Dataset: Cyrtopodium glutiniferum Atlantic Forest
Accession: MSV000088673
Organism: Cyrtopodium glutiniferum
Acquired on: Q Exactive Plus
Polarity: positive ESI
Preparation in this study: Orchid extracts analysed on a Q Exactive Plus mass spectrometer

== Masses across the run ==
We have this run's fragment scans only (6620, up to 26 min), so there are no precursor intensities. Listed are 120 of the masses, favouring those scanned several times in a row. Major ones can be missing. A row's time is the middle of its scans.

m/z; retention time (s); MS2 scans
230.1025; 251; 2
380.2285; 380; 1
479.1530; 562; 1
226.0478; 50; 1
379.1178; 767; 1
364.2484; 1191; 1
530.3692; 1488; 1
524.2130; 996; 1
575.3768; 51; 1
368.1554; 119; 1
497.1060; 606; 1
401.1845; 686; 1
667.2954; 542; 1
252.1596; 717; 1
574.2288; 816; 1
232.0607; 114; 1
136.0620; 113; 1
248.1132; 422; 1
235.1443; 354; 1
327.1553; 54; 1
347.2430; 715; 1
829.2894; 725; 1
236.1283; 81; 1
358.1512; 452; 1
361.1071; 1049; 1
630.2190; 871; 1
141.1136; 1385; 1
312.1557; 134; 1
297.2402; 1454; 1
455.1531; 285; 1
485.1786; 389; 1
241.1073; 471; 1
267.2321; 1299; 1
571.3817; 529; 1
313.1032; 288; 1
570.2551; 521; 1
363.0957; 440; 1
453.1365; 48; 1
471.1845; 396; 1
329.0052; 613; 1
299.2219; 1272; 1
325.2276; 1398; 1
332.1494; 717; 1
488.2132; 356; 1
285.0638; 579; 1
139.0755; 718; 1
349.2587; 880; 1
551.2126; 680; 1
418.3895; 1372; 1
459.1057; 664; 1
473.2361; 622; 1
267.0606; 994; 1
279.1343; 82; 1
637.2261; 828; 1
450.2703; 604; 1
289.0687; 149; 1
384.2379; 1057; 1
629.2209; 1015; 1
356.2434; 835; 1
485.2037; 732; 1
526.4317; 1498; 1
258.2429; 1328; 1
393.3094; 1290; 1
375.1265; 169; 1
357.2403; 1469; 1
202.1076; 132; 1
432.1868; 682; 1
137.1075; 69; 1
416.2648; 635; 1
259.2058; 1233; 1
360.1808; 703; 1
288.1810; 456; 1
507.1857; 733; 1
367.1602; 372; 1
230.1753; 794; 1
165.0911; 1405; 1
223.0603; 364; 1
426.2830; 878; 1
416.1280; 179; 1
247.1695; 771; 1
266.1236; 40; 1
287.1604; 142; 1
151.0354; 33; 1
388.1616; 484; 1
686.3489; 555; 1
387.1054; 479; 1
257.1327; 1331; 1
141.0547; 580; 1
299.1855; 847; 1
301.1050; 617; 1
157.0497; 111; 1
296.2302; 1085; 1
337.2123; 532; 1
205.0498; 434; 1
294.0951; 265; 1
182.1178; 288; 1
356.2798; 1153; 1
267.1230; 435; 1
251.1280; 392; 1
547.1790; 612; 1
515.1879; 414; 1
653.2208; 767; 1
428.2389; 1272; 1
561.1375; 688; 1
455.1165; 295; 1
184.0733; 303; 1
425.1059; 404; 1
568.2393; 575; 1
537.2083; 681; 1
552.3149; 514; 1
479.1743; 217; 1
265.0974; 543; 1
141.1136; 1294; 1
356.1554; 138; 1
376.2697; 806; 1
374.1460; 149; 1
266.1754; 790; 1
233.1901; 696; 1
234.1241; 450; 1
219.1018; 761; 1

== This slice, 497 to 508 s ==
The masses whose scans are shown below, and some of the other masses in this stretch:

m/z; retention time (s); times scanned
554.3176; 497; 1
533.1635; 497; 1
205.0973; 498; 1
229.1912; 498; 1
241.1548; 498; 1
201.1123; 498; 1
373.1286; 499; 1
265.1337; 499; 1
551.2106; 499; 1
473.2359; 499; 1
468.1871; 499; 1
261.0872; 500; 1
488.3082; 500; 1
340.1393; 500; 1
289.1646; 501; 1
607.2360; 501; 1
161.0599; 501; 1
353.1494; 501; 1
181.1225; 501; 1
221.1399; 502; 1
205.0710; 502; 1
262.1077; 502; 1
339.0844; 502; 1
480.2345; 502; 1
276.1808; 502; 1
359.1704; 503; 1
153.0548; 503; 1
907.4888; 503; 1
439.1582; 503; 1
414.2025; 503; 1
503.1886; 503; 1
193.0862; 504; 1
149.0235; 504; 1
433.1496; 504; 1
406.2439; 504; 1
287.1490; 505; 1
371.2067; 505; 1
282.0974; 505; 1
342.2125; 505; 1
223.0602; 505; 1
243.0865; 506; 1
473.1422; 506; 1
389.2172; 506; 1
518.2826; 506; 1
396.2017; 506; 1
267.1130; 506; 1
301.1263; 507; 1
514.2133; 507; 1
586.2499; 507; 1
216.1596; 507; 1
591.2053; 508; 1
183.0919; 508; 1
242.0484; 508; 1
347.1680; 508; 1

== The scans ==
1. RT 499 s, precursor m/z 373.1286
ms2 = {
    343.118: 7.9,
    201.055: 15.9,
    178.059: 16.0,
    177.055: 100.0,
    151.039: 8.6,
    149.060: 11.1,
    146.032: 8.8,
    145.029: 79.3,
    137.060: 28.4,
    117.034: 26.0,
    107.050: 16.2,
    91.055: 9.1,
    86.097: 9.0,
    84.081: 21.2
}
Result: Low-mass fragments fit 151.039 C8H7O3+, 107.050 C7H7O+, 91.055 C7H7+, 86.097 C5H12N+, 84.081 C5H10N+.

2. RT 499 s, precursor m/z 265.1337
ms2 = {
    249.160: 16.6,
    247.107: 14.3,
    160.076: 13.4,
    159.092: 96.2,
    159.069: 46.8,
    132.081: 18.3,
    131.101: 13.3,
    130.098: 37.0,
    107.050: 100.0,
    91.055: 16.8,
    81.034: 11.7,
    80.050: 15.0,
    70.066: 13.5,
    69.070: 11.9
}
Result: Ion formula probably C17H17N2O+. Estimated probability 0.77.
Assigned peaks: 160.076: C10H10NO+ | 159.092: C10H11N2+ | 159.069: C10H9NO+• | 132.081: C9H10N+ | 107.050: C7H7O+ | 91.055: C7H7+ | 81.034: C5H5O+ | 80.050: C5H6N+ | 70.066: C4H8N+ | 69.070: C5H9+

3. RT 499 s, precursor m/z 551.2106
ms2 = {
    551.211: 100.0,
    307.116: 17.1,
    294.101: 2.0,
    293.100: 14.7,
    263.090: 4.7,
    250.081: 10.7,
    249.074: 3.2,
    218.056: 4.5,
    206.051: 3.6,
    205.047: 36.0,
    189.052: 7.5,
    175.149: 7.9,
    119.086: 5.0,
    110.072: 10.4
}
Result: Low-mass fragments fit 119.086 C9H11+, 110.072 C5H8N3+.

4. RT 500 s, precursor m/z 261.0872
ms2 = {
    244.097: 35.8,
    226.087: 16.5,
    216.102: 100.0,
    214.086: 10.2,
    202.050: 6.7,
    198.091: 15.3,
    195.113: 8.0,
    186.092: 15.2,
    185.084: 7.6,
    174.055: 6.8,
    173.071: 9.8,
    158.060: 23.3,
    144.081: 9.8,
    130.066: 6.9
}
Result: Low-mass fragments fit 158.060 C10H8NO+, 144.081 C10H10N+, 130.066 C9H8N+.

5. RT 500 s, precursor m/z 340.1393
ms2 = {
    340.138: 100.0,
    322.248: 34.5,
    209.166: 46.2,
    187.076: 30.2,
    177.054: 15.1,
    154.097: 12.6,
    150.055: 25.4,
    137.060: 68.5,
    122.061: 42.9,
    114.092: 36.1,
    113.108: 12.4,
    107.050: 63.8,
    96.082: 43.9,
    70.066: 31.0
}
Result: Neutral losses: C8H13NO5 to 137.060. Low-mass fragments fit 150.055 C8H8NO2+, 137.060 C8H9O2+, 122.061 C7H8NO+, 114.092 C6H12NO+, 113.108 C6H13N2+, 107.050 C7H7O+, 96.082 C6H10N+, 70.066 C4H8N+.

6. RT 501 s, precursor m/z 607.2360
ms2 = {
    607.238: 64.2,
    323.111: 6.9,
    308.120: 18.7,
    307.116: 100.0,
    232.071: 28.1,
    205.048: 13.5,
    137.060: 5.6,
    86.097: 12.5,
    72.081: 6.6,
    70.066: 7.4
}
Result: Low-mass fragments fit 137.060 C8H9O2+, 86.097 C5H12N+, 72.081 C4H10N+, 70.066 C4H8N+.

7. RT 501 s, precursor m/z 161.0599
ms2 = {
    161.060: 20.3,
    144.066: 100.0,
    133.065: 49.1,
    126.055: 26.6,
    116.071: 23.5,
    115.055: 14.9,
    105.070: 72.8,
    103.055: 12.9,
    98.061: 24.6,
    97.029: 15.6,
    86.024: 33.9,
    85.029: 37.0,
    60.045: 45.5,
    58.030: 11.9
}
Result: Ion formula probably C10H9O2+. Some main peaks are unassigned, so the spectrum may be mixed.

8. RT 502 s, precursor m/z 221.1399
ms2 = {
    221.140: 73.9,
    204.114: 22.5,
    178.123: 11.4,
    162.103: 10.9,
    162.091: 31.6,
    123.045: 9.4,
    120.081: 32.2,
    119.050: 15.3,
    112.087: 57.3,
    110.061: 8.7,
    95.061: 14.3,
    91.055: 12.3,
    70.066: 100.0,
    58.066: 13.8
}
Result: Ion formula probably C11H17N4O+. Estimated probability 0.65.
Assigned peaks: 221.140: C11H17N4O+ (precursor) | 204.114: C11H14N3O+ loss of NH3 | 162.103: C9H12N3+ loss of C2H5NO | 162.091: C10H12NO+ loss of CH5N3 | 120.081: C8H10N+ | 119.050: C8H7O+ | 112.087: C5H10N3+ | 110.061: C6H8NO+ | 95.061: C5H7N2+ | 91.055: C7H7+ | 70.066: C4H8N+ | 58.066: C3H8N+

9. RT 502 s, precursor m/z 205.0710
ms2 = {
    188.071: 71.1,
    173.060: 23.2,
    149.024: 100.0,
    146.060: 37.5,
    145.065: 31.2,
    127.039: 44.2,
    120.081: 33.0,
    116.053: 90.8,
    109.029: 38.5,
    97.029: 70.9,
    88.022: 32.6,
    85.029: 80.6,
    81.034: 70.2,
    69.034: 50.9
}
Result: Low-mass fragments fit 127.039 C6H7O3+, 97.029 C5H5O2+, 85.029 C4H5O2+, 81.034 C5H5O+.

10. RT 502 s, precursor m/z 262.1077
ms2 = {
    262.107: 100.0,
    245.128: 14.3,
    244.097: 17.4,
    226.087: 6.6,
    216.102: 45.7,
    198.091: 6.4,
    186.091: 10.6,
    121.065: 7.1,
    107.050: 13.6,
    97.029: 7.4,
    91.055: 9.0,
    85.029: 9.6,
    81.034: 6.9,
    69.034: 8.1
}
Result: C14H16NO4+; most likely C14H15NO4 as [M+H]+. No structure assigned. Estimated probability 0.88.
Assigned peaks: 262.107: C14H16NO4+ (precursor) | 226.087: C14H12NO2+ loss of 2 H2O | 216.102: C13H14NO2+ loss of CH2O2 | 198.091: C13H12NO+ loss of CH2O2 + H2O | 121.065: C8H9O+ | 107.050: C7H7O+ | 97.029: C5H5O2+ | 91.055: C7H7+ | 85.029: C4H5O2+ | 81.034: C5H5O+ | 69.034: C4H5O+

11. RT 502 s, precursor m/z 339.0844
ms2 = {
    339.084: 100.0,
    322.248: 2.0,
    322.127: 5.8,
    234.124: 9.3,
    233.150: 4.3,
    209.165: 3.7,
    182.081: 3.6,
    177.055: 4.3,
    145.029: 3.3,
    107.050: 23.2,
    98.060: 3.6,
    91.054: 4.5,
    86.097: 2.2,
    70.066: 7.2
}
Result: Low-mass fragments fit 107.050 C7H7O+, 98.060 C5H8NO+, 91.054 C7H7+, 86.097 C5H12N+.

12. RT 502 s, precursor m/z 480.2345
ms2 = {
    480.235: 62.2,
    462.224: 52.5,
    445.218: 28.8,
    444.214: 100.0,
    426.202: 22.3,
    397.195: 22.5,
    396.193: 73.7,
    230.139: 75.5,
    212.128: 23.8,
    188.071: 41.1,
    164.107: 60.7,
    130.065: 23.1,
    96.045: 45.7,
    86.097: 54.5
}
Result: C23H34N3O8+; most likely C23H33N3O8 as [M+H]+. No structure assigned. Estimated probability 0.89. Class: Carboxylic acids and derivatives.
Assigned peaks: 480.235: C23H34N3O8+ (precursor) | 462.224: C23H32N3O7+ loss of H2O | 444.214: C23H30N3O6+ loss of 2 H2O | 426.202: C20H30N2O8+• | 396.193: C22H26N3O4+ | 230.139: C11H20NO4+ | 212.128: C11H18NO3+ | 188.071: C11H10NO2+ | 164.107: C10H14NO+ | 130.065: C9H8N+ | 96.045: C5H6NO+ | 86.097: C5H12N+
Candidates for C23H33N3O8 [M+H]+, with the chance of each: CC(C)CC(NCC(=O)C(O)C(O)C(O)CO)C(=O)NC(Cc1c[nH]c2ccccc12)C(=O)O (in silico), p=0.15 | CCC(C)C(NCC(=O)C(O)C(O)C(O)CO)C(=O)NC(Cc1c[nH]c2ccccc12)C(=O)O (in silico), p=0.04 | other, p=0.81

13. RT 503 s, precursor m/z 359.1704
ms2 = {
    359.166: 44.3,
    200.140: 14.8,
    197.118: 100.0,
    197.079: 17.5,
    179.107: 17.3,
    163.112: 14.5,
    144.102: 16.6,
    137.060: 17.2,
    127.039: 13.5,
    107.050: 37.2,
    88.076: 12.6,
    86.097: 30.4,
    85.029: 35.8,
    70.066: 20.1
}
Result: Neutral losses: C6H10O5 to 197.118, C6H12O6 to 179.107. Low-mass fragments fit 144.102 C7H14NO2+, 127.039 C6H7O3+, 107.050 C7H7O+, 88.076 C4H10NO+, 86.097 C5H12N+, 85.029 C4H5O2+, 70.066 C4H8N+.

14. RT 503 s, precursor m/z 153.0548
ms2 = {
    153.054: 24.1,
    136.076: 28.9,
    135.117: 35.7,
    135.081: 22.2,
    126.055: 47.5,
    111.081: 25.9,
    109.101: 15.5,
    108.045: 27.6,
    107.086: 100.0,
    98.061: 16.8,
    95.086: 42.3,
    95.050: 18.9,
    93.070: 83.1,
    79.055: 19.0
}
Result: C8H9O3+; most likely C8H8O3 as [M+H]+. No structure assigned. Some main peaks are unassigned, so the spectrum may be mixed.

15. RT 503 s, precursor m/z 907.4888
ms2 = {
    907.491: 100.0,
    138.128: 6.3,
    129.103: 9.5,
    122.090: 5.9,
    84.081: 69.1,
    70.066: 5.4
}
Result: Ion formula probably C41H67N10O13+. Estimated probability 0.52.
Assigned peaks: 907.491: C41H67N10O13+ (precursor) | 138.128: C9H16N+ | 129.103: C6H13N2O+ | 84.081: C5H10N+ | 70.066: C4H8N+

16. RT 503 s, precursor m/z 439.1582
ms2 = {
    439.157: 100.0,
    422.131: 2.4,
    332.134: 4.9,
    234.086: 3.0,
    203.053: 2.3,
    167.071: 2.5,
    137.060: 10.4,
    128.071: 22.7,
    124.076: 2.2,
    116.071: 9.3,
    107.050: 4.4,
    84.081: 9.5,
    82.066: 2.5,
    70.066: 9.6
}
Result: Low-mass fragments fit 167.071 C9H11O3+, 128.071 C6H10NO2+, 124.076 C7H10NO+, 116.071 C5H10NO2+, 107.050 C7H7O+, 84.081 C5H10N+, 82.066 C5H8N+, 70.066 C4H8N+.

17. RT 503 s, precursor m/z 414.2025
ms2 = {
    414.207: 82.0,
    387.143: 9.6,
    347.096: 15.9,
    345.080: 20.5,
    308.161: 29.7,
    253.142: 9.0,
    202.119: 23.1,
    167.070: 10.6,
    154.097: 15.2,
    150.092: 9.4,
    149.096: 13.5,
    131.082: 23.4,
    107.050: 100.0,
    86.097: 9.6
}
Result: Low-mass fragments fit 150.092 C9H12NO+, 131.082 C5H11N2O2+, 107.050 C7H7O+, 86.097 C5H12N+.

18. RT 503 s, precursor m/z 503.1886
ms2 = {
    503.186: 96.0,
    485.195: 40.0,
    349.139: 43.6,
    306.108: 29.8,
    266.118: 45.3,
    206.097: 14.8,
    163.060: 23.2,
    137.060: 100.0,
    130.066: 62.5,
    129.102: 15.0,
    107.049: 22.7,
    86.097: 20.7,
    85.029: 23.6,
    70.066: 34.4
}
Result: Low-mass fragments fit 163.060 C6H11O5+, 130.066 C9H8N+, 129.102 C6H13N2O+, 107.049 C7H7O+, 86.097 C5H12N+, 85.029 C4H5O2+.

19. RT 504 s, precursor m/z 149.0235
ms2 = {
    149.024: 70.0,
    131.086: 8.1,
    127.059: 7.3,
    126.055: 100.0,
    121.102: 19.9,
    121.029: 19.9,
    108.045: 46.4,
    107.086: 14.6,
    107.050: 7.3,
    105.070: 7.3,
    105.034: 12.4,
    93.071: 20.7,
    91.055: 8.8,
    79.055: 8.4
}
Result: Ion formula probably C8H5O3+. The call may need more than this one scan.

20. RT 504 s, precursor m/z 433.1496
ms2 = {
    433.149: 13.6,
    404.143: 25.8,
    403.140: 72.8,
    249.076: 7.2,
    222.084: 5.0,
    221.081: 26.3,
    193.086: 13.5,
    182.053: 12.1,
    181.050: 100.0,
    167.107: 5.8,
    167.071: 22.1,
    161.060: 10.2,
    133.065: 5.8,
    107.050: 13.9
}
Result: C22H25O9+; most likely C22H24O9 as [M+H]+. No structure assigned. Estimated probability 0.86.
Assigned peaks: 433.149: C22H25O9+ (precursor) | 403.140: C21H23O8+ loss of CH2O | 249.076: C13H13O5+ | 221.081: C12H13O4+ | 193.086: C11H13O3+ | 181.050: C9H9O4+ | 167.107: C10H15O2+ | 167.071: C9H11O3+ | 161.060: C10H9O2+ | 133.065: C9H9O+ | 107.050: C7H7O+
Candidates for C22H24O9 [M+H]+, with the chance of each: C=C(C(=O)c1cc(OC)c(O)c(OC)c1)C(CO)C(=O)c1cc(OC)c(O)c(OC)c1, p=0.18 | COc1cc(C2OC(=O)C3C(c4cc(OC)c(O)c(OC)c4)OCC23)cc(OC)c1O (in silico), p=0.09 | other, p=0.73

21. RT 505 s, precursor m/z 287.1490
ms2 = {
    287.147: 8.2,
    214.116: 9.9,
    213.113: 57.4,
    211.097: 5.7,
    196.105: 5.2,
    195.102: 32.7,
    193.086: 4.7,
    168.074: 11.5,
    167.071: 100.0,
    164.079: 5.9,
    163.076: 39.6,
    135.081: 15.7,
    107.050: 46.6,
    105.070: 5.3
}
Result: Tentatively COc1cc(CCCO)cc(OC)c1OC(CO)CO (C14H22O6, [M+H]+). Estimated probability 0.66. Class: Benzene and substituted derivatives.
Assigned peaks: 287.147: C14H23O6+ (precursor) | 213.113: C11H17O4+ loss of C3H6O2 | 211.097: C11H15O4+ loss of C3H8O2 | 195.102: C11H15O3+ loss of C3H8O3 | 193.086: C11H13O3+ | 167.071: C9H11O3+ | 135.081: C9H11O+ | 107.050: C7H7O+ | 105.070: C8H9+
Candidates for C14H22O6 [M+H]+, with the chance of each: COc1cc(CCCO)cc(OC)c1OC(CO)CO, p=0.66 | other, p=0.34

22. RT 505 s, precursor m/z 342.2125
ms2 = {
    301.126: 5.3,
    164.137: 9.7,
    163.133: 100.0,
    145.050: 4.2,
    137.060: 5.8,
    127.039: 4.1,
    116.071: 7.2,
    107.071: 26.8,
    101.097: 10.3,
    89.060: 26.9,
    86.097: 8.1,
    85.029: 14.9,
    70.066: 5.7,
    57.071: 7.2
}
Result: [M+NH4]+ of C14H28O8; probably CCCCOCCOCCOC1OC(CO)C(O)C(O)C1O or a near isomer. Estimated probability 0.72. Class: Organooxygen compounds.
Assigned peaks: 163.133: C8H19O3+ | 145.050: C6H9O4+ | 137.060: C8H9O2+ | 127.039: C6H7O3+ | 107.071: C4H11O3+ | 101.097: C6H13O+ | 89.060: C4H9O2+ | 85.029: C4H5O2+ | 57.071: C4H9+

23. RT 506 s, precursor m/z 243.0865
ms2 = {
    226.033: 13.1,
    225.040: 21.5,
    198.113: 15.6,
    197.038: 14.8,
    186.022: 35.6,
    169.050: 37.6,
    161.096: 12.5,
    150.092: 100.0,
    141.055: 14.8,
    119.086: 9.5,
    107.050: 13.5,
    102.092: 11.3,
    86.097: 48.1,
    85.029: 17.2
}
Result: Low-mass fragments fit 169.050 C8H9O4+, 150.092 C9H12NO+, 141.055 C7H9O3+, 107.050 C7H7O+, 85.029 C4H5O2+.

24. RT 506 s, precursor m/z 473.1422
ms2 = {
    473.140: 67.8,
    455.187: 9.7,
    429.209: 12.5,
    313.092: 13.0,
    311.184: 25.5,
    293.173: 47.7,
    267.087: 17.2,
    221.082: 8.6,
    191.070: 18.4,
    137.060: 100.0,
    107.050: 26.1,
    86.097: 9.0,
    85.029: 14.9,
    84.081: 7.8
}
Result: Low-mass fragments fit 107.050 C7H7O+, 86.097 C5H12N+, 85.029 C4H5O2+, 84.081 C5H10N+.

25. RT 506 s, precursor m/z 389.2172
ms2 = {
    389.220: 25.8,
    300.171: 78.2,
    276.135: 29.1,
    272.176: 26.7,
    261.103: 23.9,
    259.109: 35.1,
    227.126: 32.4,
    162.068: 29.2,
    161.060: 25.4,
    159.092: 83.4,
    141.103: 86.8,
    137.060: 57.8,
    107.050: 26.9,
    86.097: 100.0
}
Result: Low-mass fragments fit 159.092 C10H11N2+, 141.103 C7H13N2O+, 137.060 C8H9O2+, 107.050 C7H7O+, 86.097 C5H12N+.

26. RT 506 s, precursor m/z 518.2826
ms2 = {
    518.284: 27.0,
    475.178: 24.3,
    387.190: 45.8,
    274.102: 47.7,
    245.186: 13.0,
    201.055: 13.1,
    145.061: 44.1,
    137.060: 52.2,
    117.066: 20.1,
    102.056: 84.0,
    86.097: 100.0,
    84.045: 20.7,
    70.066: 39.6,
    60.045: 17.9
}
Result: C22H40N5O9+; most likely C22H39N5O9 as [M+H]+. No structure assigned. Estimated probability 0.97.
Assigned peaks: 518.284: C22H40N5O9+ (precursor) | 245.186: C12H25N2O3+ | 201.055: C12H9O3+ | 145.061: C5H9N2O3+ | 137.060: C8H9O2+ | 117.066: C4H9N2O2+ | 102.056: C4H8NO2+ | 86.097: C5H12N+ | 84.045: C4H6NO+ | 70.066: C4H8N+ | 60.045: C2H6NO+

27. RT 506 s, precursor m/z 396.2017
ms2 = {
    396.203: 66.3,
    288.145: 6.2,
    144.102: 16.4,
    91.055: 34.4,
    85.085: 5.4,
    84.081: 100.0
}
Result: Ion formula probably C20H30NO7+. Estimated probability 0.72.
Assigned peaks: 396.203: C20H30NO7+ (precursor) | 288.145: C13H22NO6+ | 144.102: C7H14NO2+ | 91.055: C7H7+ | 84.081: C5H10N+

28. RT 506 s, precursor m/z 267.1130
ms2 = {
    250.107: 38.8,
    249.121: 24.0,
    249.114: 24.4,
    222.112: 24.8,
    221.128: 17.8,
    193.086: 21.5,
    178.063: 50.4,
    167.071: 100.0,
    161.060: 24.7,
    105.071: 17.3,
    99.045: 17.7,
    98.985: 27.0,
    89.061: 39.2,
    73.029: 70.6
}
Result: Low-mass fragments fit 105.071 C8H9+, 99.045 C5H7O2+.

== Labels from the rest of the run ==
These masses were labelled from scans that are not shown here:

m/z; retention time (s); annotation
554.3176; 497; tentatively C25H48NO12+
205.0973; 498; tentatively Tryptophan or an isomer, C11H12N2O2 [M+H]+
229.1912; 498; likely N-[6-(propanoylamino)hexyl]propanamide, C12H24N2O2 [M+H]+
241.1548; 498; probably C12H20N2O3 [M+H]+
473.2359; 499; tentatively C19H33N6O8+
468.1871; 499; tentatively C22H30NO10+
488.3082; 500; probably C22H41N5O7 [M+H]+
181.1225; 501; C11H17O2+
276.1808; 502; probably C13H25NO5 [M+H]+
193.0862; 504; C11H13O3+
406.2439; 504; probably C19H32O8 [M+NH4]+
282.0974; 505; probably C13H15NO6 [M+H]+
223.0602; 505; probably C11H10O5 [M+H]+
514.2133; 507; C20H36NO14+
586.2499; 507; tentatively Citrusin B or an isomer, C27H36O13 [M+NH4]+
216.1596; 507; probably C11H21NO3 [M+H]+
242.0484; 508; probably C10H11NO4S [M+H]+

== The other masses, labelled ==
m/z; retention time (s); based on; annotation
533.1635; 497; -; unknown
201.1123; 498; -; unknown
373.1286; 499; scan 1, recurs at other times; unknown (perhaps background, or a peak's tail)
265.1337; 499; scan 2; tentatively C17H17N2O+
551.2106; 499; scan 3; unknown
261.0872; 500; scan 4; unknown
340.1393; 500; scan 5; unknown
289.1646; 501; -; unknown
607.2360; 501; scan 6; unknown
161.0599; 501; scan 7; tentatively C10H9O2+ (the spectrum may be mixed)
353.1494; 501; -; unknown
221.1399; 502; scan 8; tentatively C11H17N4O+
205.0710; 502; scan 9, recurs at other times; unknown (perhaps background, or a peak's tail)
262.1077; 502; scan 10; probably C14H15NO4 [M+H]+
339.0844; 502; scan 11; unknown
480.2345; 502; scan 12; probably C23H33N3O8 [M+H]+
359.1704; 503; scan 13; unknown
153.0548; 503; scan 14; probably C8H8O3 [M+H]+ (the spectrum may be mixed)
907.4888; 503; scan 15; tentatively C41H67N10O13+
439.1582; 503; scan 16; unknown
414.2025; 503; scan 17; unknown
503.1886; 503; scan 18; unknown
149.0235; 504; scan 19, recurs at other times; tentatively C8H5O3+ (perhaps background, or a peak's tail)
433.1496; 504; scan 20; probably C22H24O9 [M+H]+
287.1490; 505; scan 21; tentatively COc1cc(CCCO)cc(OC)c1OC(CO)CO, C14H22O6 [M+H]+
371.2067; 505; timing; probably [M+H-H2O]+ of the molecule that gives 406.2439 (C19H32O8)
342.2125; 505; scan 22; likely CCCCOCCOCCOC1OC(CO)C(O)C(O)C1O or an isomer, C14H28O8 [M+NH4]+, usually a lab contaminant
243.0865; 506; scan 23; unknown
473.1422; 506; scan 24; unknown
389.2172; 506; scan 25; unknown
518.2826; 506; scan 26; probably C22H39N5O9 [M+H]+
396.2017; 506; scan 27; tentatively C20H30NO7+
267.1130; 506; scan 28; unknown
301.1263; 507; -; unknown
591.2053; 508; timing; probably [M+Na]+ of the molecule that gives 586.2499 (tentatively Citrusin B or an isomer)
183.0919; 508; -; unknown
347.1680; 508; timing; probably [M+Na]+ of the molecule that gives 342.2125 (likely CCCCOCCOCCOC1OC(CO)C(O)C(O)C1O or an isomer), usually a lab contaminant

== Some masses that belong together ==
- At 504 s, 2 masses probably come from one molecule, C19H32O8: 406.2439 [M+NH4]+ and 371.2067 [M+H-H2O]+.
- At 505 s, 2 masses probably come from one molecule, likely CCCCOCCOCCOC1OC(CO)C(O)C(O)C1O or an isomer (C14H28O8), usually a lab contaminant: 342.2125 [M+NH4]+ and 347.1680 [M+Na]+.
- At 507 s, 2 masses probably come from one molecule, tentatively Citrusin B or an isomer (C27H36O13): 586.2499 [M+NH4]+ and 591.2053 [M+Na]+.